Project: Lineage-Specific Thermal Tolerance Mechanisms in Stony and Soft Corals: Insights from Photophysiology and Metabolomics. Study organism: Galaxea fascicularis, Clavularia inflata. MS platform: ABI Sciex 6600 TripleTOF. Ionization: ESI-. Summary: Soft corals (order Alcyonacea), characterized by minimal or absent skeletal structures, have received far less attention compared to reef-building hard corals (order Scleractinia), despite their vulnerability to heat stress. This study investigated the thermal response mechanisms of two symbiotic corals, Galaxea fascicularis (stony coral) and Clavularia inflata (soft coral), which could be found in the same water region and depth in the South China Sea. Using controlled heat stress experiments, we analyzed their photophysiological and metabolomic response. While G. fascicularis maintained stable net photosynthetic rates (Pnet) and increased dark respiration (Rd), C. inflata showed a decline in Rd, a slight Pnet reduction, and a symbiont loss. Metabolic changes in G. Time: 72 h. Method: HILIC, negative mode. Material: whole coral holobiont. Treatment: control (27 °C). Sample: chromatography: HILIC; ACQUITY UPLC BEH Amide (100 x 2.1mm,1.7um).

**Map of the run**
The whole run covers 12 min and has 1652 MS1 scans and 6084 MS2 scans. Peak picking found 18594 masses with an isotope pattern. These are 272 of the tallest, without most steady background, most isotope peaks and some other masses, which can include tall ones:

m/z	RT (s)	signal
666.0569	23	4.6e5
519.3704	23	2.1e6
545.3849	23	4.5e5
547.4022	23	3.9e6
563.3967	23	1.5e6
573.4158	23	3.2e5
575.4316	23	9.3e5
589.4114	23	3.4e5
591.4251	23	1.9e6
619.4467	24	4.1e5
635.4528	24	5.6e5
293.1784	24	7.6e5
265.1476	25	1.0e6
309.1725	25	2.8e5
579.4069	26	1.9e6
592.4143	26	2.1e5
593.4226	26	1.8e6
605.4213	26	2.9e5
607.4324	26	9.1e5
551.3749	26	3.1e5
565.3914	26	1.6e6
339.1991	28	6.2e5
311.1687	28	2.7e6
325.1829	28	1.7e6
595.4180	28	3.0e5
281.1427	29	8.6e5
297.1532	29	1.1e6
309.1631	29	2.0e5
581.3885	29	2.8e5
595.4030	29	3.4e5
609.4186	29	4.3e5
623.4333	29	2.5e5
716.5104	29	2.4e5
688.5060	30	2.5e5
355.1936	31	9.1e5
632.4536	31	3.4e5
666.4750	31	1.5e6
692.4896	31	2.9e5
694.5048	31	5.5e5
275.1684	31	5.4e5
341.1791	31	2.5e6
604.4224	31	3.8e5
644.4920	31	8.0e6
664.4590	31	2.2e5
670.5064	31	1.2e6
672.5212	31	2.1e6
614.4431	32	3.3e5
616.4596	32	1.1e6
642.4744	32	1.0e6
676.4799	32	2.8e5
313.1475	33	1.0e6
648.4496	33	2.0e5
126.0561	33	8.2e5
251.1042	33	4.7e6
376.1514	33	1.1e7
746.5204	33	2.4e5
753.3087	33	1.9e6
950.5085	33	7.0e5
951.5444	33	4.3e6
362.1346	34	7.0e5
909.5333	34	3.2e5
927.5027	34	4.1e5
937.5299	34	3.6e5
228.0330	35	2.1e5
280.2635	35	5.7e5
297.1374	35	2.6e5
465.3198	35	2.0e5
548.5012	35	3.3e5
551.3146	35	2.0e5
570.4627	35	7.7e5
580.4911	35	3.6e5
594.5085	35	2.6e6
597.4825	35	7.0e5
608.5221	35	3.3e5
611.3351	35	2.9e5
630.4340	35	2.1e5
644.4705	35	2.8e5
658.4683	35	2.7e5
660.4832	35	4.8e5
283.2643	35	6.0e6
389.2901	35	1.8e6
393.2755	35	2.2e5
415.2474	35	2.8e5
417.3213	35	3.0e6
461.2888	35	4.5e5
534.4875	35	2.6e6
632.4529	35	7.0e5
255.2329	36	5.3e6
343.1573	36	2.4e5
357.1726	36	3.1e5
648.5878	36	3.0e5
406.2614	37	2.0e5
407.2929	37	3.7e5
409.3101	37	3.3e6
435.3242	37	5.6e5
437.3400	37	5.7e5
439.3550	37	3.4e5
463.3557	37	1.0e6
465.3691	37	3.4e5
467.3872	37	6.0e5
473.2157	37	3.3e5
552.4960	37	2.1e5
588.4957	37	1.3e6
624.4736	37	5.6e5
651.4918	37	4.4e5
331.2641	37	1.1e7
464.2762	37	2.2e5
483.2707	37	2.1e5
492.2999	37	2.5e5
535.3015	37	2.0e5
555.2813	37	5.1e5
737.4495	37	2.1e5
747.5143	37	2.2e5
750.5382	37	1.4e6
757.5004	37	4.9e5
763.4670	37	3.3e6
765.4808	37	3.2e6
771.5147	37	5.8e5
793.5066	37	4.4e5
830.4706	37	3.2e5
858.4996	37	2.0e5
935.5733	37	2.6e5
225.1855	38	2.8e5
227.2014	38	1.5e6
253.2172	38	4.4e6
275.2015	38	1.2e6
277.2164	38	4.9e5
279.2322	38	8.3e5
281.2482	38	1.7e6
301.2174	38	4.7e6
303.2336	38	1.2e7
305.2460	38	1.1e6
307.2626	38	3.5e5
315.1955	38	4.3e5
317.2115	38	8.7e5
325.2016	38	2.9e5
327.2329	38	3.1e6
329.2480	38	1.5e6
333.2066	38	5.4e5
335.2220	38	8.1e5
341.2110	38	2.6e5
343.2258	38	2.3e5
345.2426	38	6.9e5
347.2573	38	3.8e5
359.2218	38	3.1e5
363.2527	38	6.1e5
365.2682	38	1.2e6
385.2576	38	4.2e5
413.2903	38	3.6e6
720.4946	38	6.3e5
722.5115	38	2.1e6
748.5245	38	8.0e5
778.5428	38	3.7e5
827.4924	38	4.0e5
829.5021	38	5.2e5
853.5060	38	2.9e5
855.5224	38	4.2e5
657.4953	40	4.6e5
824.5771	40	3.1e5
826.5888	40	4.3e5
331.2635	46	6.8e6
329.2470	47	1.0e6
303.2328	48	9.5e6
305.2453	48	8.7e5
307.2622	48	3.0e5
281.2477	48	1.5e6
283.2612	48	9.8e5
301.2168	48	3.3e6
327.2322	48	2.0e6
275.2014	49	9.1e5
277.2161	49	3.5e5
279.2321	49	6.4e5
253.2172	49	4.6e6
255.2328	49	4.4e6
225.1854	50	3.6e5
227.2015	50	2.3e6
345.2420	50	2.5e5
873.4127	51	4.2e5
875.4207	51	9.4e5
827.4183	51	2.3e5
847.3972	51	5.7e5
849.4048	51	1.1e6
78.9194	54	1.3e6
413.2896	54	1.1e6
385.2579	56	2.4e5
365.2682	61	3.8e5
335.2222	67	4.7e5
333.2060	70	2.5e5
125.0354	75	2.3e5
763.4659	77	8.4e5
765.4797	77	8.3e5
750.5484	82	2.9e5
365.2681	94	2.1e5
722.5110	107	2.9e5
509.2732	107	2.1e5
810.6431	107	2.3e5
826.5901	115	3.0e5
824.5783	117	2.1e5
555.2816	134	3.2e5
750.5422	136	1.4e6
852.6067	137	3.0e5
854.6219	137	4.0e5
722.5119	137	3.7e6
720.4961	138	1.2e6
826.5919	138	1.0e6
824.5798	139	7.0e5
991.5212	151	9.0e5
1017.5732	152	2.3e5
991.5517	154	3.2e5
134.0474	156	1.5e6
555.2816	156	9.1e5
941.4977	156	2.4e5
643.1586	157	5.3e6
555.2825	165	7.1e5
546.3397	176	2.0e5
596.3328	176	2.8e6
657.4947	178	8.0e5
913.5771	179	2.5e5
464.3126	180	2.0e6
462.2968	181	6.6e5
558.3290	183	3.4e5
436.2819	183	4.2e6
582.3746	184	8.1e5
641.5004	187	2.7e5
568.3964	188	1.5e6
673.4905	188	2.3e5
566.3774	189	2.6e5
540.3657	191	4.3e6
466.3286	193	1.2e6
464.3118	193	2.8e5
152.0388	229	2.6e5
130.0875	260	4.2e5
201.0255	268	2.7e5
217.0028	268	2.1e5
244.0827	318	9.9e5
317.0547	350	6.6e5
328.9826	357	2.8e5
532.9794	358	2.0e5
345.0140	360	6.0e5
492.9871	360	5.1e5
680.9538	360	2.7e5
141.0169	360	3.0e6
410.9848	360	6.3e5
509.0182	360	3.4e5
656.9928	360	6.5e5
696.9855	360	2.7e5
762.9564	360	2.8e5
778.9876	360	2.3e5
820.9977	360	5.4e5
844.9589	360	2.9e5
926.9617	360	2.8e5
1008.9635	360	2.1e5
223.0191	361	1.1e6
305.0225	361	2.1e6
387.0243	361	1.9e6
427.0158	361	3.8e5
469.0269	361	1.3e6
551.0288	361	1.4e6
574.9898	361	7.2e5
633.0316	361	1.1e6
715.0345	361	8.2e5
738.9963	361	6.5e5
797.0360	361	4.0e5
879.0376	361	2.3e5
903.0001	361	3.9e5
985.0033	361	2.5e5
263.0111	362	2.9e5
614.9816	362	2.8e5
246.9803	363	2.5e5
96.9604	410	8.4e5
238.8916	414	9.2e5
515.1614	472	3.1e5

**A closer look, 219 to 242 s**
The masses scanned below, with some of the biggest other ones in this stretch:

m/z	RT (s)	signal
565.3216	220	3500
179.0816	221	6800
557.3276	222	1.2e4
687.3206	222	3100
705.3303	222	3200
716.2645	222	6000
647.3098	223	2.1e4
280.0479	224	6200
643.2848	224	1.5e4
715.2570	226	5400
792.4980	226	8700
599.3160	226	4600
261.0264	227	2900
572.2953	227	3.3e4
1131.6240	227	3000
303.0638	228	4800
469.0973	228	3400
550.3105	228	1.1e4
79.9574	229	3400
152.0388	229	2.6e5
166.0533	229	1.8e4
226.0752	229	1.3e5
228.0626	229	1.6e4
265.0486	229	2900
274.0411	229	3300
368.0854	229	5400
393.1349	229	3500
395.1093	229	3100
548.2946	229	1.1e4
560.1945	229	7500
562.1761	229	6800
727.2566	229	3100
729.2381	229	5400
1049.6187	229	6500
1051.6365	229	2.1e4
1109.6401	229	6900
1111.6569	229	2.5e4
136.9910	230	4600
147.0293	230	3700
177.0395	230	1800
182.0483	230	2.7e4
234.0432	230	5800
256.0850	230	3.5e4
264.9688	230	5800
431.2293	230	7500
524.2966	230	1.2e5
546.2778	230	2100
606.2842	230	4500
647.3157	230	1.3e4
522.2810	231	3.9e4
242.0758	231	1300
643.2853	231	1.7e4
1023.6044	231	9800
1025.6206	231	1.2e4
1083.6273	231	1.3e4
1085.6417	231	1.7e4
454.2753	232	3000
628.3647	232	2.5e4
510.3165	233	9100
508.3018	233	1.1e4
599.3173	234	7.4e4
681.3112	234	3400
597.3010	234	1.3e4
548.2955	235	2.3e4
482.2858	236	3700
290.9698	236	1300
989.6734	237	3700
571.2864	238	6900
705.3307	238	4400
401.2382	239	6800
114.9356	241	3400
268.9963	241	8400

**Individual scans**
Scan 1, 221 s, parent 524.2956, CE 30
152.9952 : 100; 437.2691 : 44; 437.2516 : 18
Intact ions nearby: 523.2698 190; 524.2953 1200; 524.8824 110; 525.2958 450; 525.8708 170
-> Probably LPS 18:0, C24H48NO9P, as [M-H]-.
Assigned peaks: m/z 152.9952 C3H6O5P- | m/z 437.2691 C21H42O7P- (loss of C3H5NO2)

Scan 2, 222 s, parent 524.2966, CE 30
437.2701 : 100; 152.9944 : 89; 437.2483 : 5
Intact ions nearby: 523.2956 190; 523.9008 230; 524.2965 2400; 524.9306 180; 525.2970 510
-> Tentatively the lipid LPS 18:0 (C24H48NO9P, [M-H]-).

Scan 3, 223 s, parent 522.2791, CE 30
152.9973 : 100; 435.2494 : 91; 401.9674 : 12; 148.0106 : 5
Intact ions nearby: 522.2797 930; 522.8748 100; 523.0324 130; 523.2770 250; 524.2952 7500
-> Probably LPS 18:1, C24H46NO9P, as [M-H]-.
Assigned peaks: m/z 435.2494 C21H40O7P- (loss of C3H5NO2)

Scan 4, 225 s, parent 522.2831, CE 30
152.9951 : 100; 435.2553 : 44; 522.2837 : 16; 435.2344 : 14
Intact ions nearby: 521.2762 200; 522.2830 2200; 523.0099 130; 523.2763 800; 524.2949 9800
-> Probably LPS 18:1, C24H46NO9P, as [M-H]-.
Assigned peaks: m/z 152.9951 C3H6O5P- | m/z 522.2837 precursor

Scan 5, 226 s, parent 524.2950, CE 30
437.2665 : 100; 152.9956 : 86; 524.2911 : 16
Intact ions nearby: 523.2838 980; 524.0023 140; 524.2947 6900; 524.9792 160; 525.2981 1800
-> Tentatively the lipid LPS 18:0 (C24H48NO9P, [M-H]-).
Assigned peaks: m/z 152.9956 C3H6O5P- | m/z 437.2665 C21H42O7P- (loss of C3H5NO2)

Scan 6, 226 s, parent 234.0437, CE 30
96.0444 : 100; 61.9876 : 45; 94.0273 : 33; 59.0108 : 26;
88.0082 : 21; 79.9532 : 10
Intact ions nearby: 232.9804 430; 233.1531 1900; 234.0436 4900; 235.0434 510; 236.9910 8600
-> Ion formula C8H12NO5S-; adduct and structure open. A better scan would help confirm this.
Assigned peaks: m/z 96.0444 C5H6NO- (loss of C3H6O4S)

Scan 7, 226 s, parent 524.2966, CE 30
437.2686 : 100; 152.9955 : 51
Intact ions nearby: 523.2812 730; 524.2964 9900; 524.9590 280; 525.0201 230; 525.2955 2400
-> Probably LPS 18:0, C24H48NO9P, as [M-H]-.
Assigned peaks: m/z 152.9955 C3H6O5P- | m/z 437.2686 C21H42O7P- (loss of C3H5NO2)

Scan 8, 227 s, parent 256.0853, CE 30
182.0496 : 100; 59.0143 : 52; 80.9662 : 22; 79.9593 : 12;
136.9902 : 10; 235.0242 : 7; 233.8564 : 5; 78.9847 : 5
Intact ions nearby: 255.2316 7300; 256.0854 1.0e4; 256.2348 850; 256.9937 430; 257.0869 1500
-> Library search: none. Ranked ion formulas (unconfirmed): C8H18NO6S- 0.85. Top candidate: [M-H]- of C8H19NO6S. Under C8H18NO6S-: fragments: 182.0496 C5H12NO4S-, 136.9902 C3H5O4S-, 80.9662 HO3S-, 78.9847 CH3O2S-, 59.0143 C2H3O2-.

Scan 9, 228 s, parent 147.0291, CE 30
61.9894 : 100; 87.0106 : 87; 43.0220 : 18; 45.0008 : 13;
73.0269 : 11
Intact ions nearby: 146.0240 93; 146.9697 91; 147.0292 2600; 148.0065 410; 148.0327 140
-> Tentative composition C5H7O5-. A better scan would help confirm this. Much of the strong signal is not assigned to this ion.

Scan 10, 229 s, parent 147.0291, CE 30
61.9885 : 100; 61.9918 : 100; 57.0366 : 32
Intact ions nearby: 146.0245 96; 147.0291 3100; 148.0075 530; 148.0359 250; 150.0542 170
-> Tentative composition C5H7O5-. Much of the strong signal is not assigned to this ion.

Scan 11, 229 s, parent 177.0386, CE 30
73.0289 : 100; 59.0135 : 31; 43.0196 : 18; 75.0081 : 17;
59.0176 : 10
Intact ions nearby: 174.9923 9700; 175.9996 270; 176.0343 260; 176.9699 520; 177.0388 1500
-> Ion formula C6H9O6-; adduct and structure open.
Assigned peaks: m/z 43.0196 C2H3O- (loss of C4H6O5) | m/z 59.0135 C2H3O2- (loss of C4H6O4) | m/z 73.0289 C3H5O2- (loss of C3H4O4) | m/z 75.0081 C2H3O3- (loss of C4H6O3)

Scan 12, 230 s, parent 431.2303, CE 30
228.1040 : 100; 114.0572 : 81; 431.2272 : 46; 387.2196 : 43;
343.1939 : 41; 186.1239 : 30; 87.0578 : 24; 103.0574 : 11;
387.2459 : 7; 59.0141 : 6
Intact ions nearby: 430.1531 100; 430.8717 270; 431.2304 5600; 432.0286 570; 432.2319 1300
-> Ion formula C22H31N4O5-; adduct and structure open. A better scan would help confirm this.

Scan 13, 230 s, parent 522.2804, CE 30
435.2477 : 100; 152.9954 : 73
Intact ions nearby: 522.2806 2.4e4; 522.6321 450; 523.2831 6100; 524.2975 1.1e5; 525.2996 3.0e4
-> Ion formula C24H45NO9P-; adduct and structure open.

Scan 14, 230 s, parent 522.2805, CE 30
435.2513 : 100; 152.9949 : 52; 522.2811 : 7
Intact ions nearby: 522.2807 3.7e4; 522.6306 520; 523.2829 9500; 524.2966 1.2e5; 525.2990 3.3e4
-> [M-H]- of LPS 18:1, C24H46NO9P.
Assigned peaks: m/z 152.9949 C3H6O5P- | m/z 435.2513 C21H40O7P- (loss of C3H5NO2) | m/z 522.2811 precursor

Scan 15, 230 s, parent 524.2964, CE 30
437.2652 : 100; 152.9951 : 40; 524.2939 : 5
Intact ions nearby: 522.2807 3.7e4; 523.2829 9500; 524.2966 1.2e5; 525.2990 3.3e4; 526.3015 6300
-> Tentatively the lipid LPS 18:0 (C24H48NO9P, [M-H]-).
Assigned peaks: m/z 152.9951 C3H6O5P- | m/z 437.2652 C21H42O7P- (loss of C3H5NO2) | m/z 524.2939 precursor

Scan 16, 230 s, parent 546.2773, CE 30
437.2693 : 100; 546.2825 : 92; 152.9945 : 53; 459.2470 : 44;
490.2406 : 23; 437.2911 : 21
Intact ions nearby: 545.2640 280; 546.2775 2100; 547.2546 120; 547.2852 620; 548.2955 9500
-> Comes out with scan 1, and the two masses fit one molecule, C24H48NO9P, as [M-H]- there and [M+Na-2H]- here. Tentatively the lipid LPS 18:0 (C24H48NO9P, [M+Na-2H]-). This ion alone may not settle the call.
Assigned peaks: m/z 437.2693 C21H42O7P- (loss of C3H4NNaO2) | m/z 546.2825 precursor

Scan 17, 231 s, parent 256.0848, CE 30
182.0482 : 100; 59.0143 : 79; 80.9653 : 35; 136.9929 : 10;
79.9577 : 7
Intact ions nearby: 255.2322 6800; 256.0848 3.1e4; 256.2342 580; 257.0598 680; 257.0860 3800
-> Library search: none. Ranked ion formulas (unconfirmed): C8H18NO6S- 0.72. Top candidate: [M-H]- of C8H19NO6S. Under C8H18NO6S-: fragments: 182.0482 C5H12NO4S-, 80.9653 HO3S-, 59.0143 C2H3O2-.

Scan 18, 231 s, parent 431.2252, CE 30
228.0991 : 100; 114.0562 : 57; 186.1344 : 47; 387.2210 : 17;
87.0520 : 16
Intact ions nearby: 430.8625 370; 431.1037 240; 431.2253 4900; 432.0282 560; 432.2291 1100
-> Likely formula C22H32N4O5 ([M-H]-, ion C22H31N4O5-). Likely class: Polypeptides. A better scan would help confirm this.
Assigned peaks: m/z 114.0562 C5H8NO2- | m/z 228.0991 C9H14N3O4-
Candidates for C22H32N4O5 [M-H]-, with the chance of each: CC(N)C(=O)NC(C(=O)NC(Cc1ccccc1)C(=O)N1CCCC1C(=O)O)C(C)C (in silico) 0.06 | CC(N)C(=O)NC(Cc1ccccc1)C(=O)NC(C(=O)N1CCCC1C(=O)O)C(C)C (in silico) 0.06 | none of these 0.88

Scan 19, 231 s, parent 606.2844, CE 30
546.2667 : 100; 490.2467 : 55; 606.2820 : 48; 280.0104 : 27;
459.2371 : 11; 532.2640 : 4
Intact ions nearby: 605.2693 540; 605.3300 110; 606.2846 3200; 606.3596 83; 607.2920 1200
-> Tentative composition C28H47NO11P-. What was isolated is the M+2 isotope of that ion.

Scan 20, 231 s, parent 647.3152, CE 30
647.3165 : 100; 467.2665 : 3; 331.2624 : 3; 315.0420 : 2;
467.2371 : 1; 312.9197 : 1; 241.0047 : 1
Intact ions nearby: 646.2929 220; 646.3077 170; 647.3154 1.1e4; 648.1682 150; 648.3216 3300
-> Ion formula C31H52O12P-; adduct and structure open. A better scan would help confirm this.
Assigned peaks: m/z 315.0420 C16H12O5P- | m/z 331.2624 C22H35O2- | m/z 467.2371 C28H36O4P- | m/z 467.2665 C25H39O8- (loss of C6H13O4P) | m/z 647.3165 precursor

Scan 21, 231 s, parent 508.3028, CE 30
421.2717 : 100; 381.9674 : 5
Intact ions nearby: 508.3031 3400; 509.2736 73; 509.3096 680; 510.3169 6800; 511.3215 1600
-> Tentatively the lipid LPS O-18:1 (C24H48NO8P, [M-H]-).
Assigned peaks: m/z 421.2717 C21H42O6P- (loss of C3H5NO2)

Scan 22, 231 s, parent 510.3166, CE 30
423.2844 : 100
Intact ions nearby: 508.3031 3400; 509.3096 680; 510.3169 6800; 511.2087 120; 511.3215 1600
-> Tentative composition C24H49NO8P-.

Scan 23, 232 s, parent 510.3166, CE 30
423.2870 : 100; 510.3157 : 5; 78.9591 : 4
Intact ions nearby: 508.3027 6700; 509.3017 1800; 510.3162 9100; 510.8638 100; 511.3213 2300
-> Probably LPS O-18:0, C24H50NO8P, as [M-H]-.
Assigned peaks: m/z 78.9591 O3P- | m/z 423.2870 C21H44O6P- (loss of C3H5NO2) | m/z 510.3157 precursor

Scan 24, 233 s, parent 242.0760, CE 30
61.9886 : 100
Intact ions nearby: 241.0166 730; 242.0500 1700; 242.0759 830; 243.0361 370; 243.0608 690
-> Tentative composition C9H12N3O5-. A better scan would help confirm this. The spectrum may be mixed.

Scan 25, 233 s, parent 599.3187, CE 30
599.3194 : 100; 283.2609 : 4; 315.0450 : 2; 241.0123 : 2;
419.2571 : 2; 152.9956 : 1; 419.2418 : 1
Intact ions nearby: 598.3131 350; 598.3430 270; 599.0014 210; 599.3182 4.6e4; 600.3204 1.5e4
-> Lipid LPI 18:0 (C27H53O12P, [M-H]-), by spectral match.
Assigned peaks: m/z 152.9956 C3H6O5P- | m/z 419.2571 C21H40O6P- (loss of C6H12O6) | m/z 599.3194 precursor

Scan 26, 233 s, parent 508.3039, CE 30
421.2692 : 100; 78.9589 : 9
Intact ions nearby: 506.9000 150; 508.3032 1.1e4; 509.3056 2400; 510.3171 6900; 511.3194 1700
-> Probably LPS O-18:1, C24H48NO8P, as [M-H]-.
Assigned peaks: m/z 78.9589 O3P- | m/z 421.2692 C21H42O6P- (loss of C3H5NO2)

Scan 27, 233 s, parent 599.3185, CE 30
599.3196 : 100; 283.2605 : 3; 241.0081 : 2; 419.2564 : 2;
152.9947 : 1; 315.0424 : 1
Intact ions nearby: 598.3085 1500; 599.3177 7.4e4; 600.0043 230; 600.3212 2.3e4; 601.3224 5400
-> Ion formula C27H52O12P-; adduct and structure open.

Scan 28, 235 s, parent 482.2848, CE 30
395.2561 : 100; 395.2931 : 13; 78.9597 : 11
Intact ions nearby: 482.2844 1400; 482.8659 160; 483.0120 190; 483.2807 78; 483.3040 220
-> Tentatively the lipid LPS O-16:0 (C22H46NO8P, [M-H]-). A better scan would help confirm this.
Assigned peaks: m/z 78.9597 O3P- | m/z 395.2561 C19H40O6P- (loss of C3H5NO2) | m/z 395.2931 C20H44O5P- (loss of C2HNO3)

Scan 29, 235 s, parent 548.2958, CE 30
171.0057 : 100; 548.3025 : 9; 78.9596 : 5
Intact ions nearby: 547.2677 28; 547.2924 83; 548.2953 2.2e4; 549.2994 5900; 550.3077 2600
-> Tentatively the lipid LPS 20:2 (C26H48NO9P, [M-H]-).
Assigned peaks: m/z 78.9596 O3P- | m/z 171.0057 C3H8O6P- | m/z 548.3025 precursor

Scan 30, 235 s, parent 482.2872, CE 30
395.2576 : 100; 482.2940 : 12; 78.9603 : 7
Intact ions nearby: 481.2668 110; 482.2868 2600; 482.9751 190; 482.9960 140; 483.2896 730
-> Tentative composition C22H45NO8P-. A better scan would help confirm this.
Assigned peaks: m/z 395.2576 C19H40O6P- (loss of C3H5NO2) | m/z 482.2940 precursor

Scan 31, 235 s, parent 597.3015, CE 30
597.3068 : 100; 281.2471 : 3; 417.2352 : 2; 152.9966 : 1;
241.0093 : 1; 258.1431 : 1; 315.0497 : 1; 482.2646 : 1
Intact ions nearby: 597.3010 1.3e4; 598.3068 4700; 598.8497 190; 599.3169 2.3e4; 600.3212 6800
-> Level 3: LPI 18:1 | C27H51O12P | [M-H]-.
Assigned peaks: m/z 152.9966 C3H6O5P- | m/z 281.2471 C18H33O2- | m/z 597.3068 precursor

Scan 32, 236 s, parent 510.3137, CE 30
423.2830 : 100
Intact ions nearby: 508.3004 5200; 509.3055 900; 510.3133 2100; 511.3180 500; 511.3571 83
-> Tentative composition C24H47NO8P-. What was isolated is the M+2 isotope of that ion.

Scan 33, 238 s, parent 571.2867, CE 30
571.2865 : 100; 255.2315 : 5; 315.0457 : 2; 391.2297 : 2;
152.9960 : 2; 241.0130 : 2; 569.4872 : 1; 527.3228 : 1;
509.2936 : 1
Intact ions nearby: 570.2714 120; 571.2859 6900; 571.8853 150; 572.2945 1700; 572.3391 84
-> lysophosphatidylinositol; LPI 16:0; C25H49O12P; [M-H]-.
Assigned peaks: m/z 152.9960 C3H6O5P- | m/z 255.2315 C16H31O2- | m/z 571.2865 precursor

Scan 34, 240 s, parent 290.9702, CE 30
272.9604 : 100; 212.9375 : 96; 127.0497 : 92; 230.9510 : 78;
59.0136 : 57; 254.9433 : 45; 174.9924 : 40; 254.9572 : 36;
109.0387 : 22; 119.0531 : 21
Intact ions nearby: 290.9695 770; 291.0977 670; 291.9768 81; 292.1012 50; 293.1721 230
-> Reads as inorganic or metal-containing ion. A better scan would help confirm this.

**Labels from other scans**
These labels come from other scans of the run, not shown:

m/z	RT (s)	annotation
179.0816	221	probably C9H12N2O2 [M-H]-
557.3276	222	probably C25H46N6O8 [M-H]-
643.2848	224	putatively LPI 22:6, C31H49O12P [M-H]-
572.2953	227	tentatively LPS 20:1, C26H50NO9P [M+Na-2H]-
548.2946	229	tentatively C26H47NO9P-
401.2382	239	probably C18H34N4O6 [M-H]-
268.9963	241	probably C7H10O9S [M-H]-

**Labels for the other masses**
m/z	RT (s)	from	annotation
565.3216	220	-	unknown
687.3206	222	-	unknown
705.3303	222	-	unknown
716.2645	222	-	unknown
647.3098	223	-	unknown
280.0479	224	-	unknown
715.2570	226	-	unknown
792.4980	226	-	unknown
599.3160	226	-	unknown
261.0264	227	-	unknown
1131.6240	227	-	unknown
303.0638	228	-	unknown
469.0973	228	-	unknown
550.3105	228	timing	probably [M-H]- of the molecule that gives 572.2953 (tentatively LPS 20:1)
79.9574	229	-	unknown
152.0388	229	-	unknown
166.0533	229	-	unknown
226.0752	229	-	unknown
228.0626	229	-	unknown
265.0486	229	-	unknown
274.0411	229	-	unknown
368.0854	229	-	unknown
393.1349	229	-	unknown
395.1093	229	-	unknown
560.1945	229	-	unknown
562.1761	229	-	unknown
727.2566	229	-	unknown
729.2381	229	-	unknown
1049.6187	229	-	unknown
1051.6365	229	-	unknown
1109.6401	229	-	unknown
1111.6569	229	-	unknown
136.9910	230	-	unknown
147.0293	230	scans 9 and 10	tentatively C5H7O5- (the spectrum may be mixed)
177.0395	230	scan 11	C6H9O6-
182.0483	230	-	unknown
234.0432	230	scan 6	probably C8H12NO5S-
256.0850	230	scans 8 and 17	unknown
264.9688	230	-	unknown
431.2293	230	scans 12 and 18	probably C22H32N4O5 [M-H]-
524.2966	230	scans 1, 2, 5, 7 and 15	likely LPS 18:0, C24H48NO9P [M-H]-
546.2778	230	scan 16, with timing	probably [M+Na-2H]- of the molecule that gives 524.2966 (likely LPS 18:0)
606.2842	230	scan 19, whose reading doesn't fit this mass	unknown
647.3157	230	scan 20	probably C31H52O12P-
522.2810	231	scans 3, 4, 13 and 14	likely LPS 18:1, C24H46NO9P [M-H]-
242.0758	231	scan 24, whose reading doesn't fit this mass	unknown
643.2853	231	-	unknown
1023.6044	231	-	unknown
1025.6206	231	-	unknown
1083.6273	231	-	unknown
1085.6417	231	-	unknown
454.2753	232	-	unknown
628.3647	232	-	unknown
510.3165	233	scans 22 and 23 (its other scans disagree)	likely LPS O-18:0, C24H50NO8P [M-H]-
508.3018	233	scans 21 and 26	likely LPS O-18:1, C24H48NO8P [M-H]-
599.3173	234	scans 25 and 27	putatively LPI 18:0, C27H53O12P [M-H]-
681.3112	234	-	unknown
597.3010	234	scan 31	LPI 18:1, C27H51O12P [M-H]-
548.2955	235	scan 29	tentatively LPS 20:2, C26H48NO9P [M-H]-
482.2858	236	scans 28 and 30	tentatively LPS O-16:0, C22H46NO8P [M-H]-
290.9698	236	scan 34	probably an inorganic or metal-containing ion
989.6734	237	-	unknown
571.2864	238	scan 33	LPI 16:0, C25H49O12P [M-H]-
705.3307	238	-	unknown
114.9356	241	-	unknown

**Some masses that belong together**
- At 227 s, 2 masses probably come from one molecule, tentatively LPS 20:1 (C26H50NO9P): 572.2953 [M+Na-2H]- and 550.3105 [M-H]-.
- At 230 s, 2 masses probably come from one molecule, likely LPS 18:0 (C24H48NO9P): 524.2966 [M-H]- and 546.2778 [M+Na-2H]-.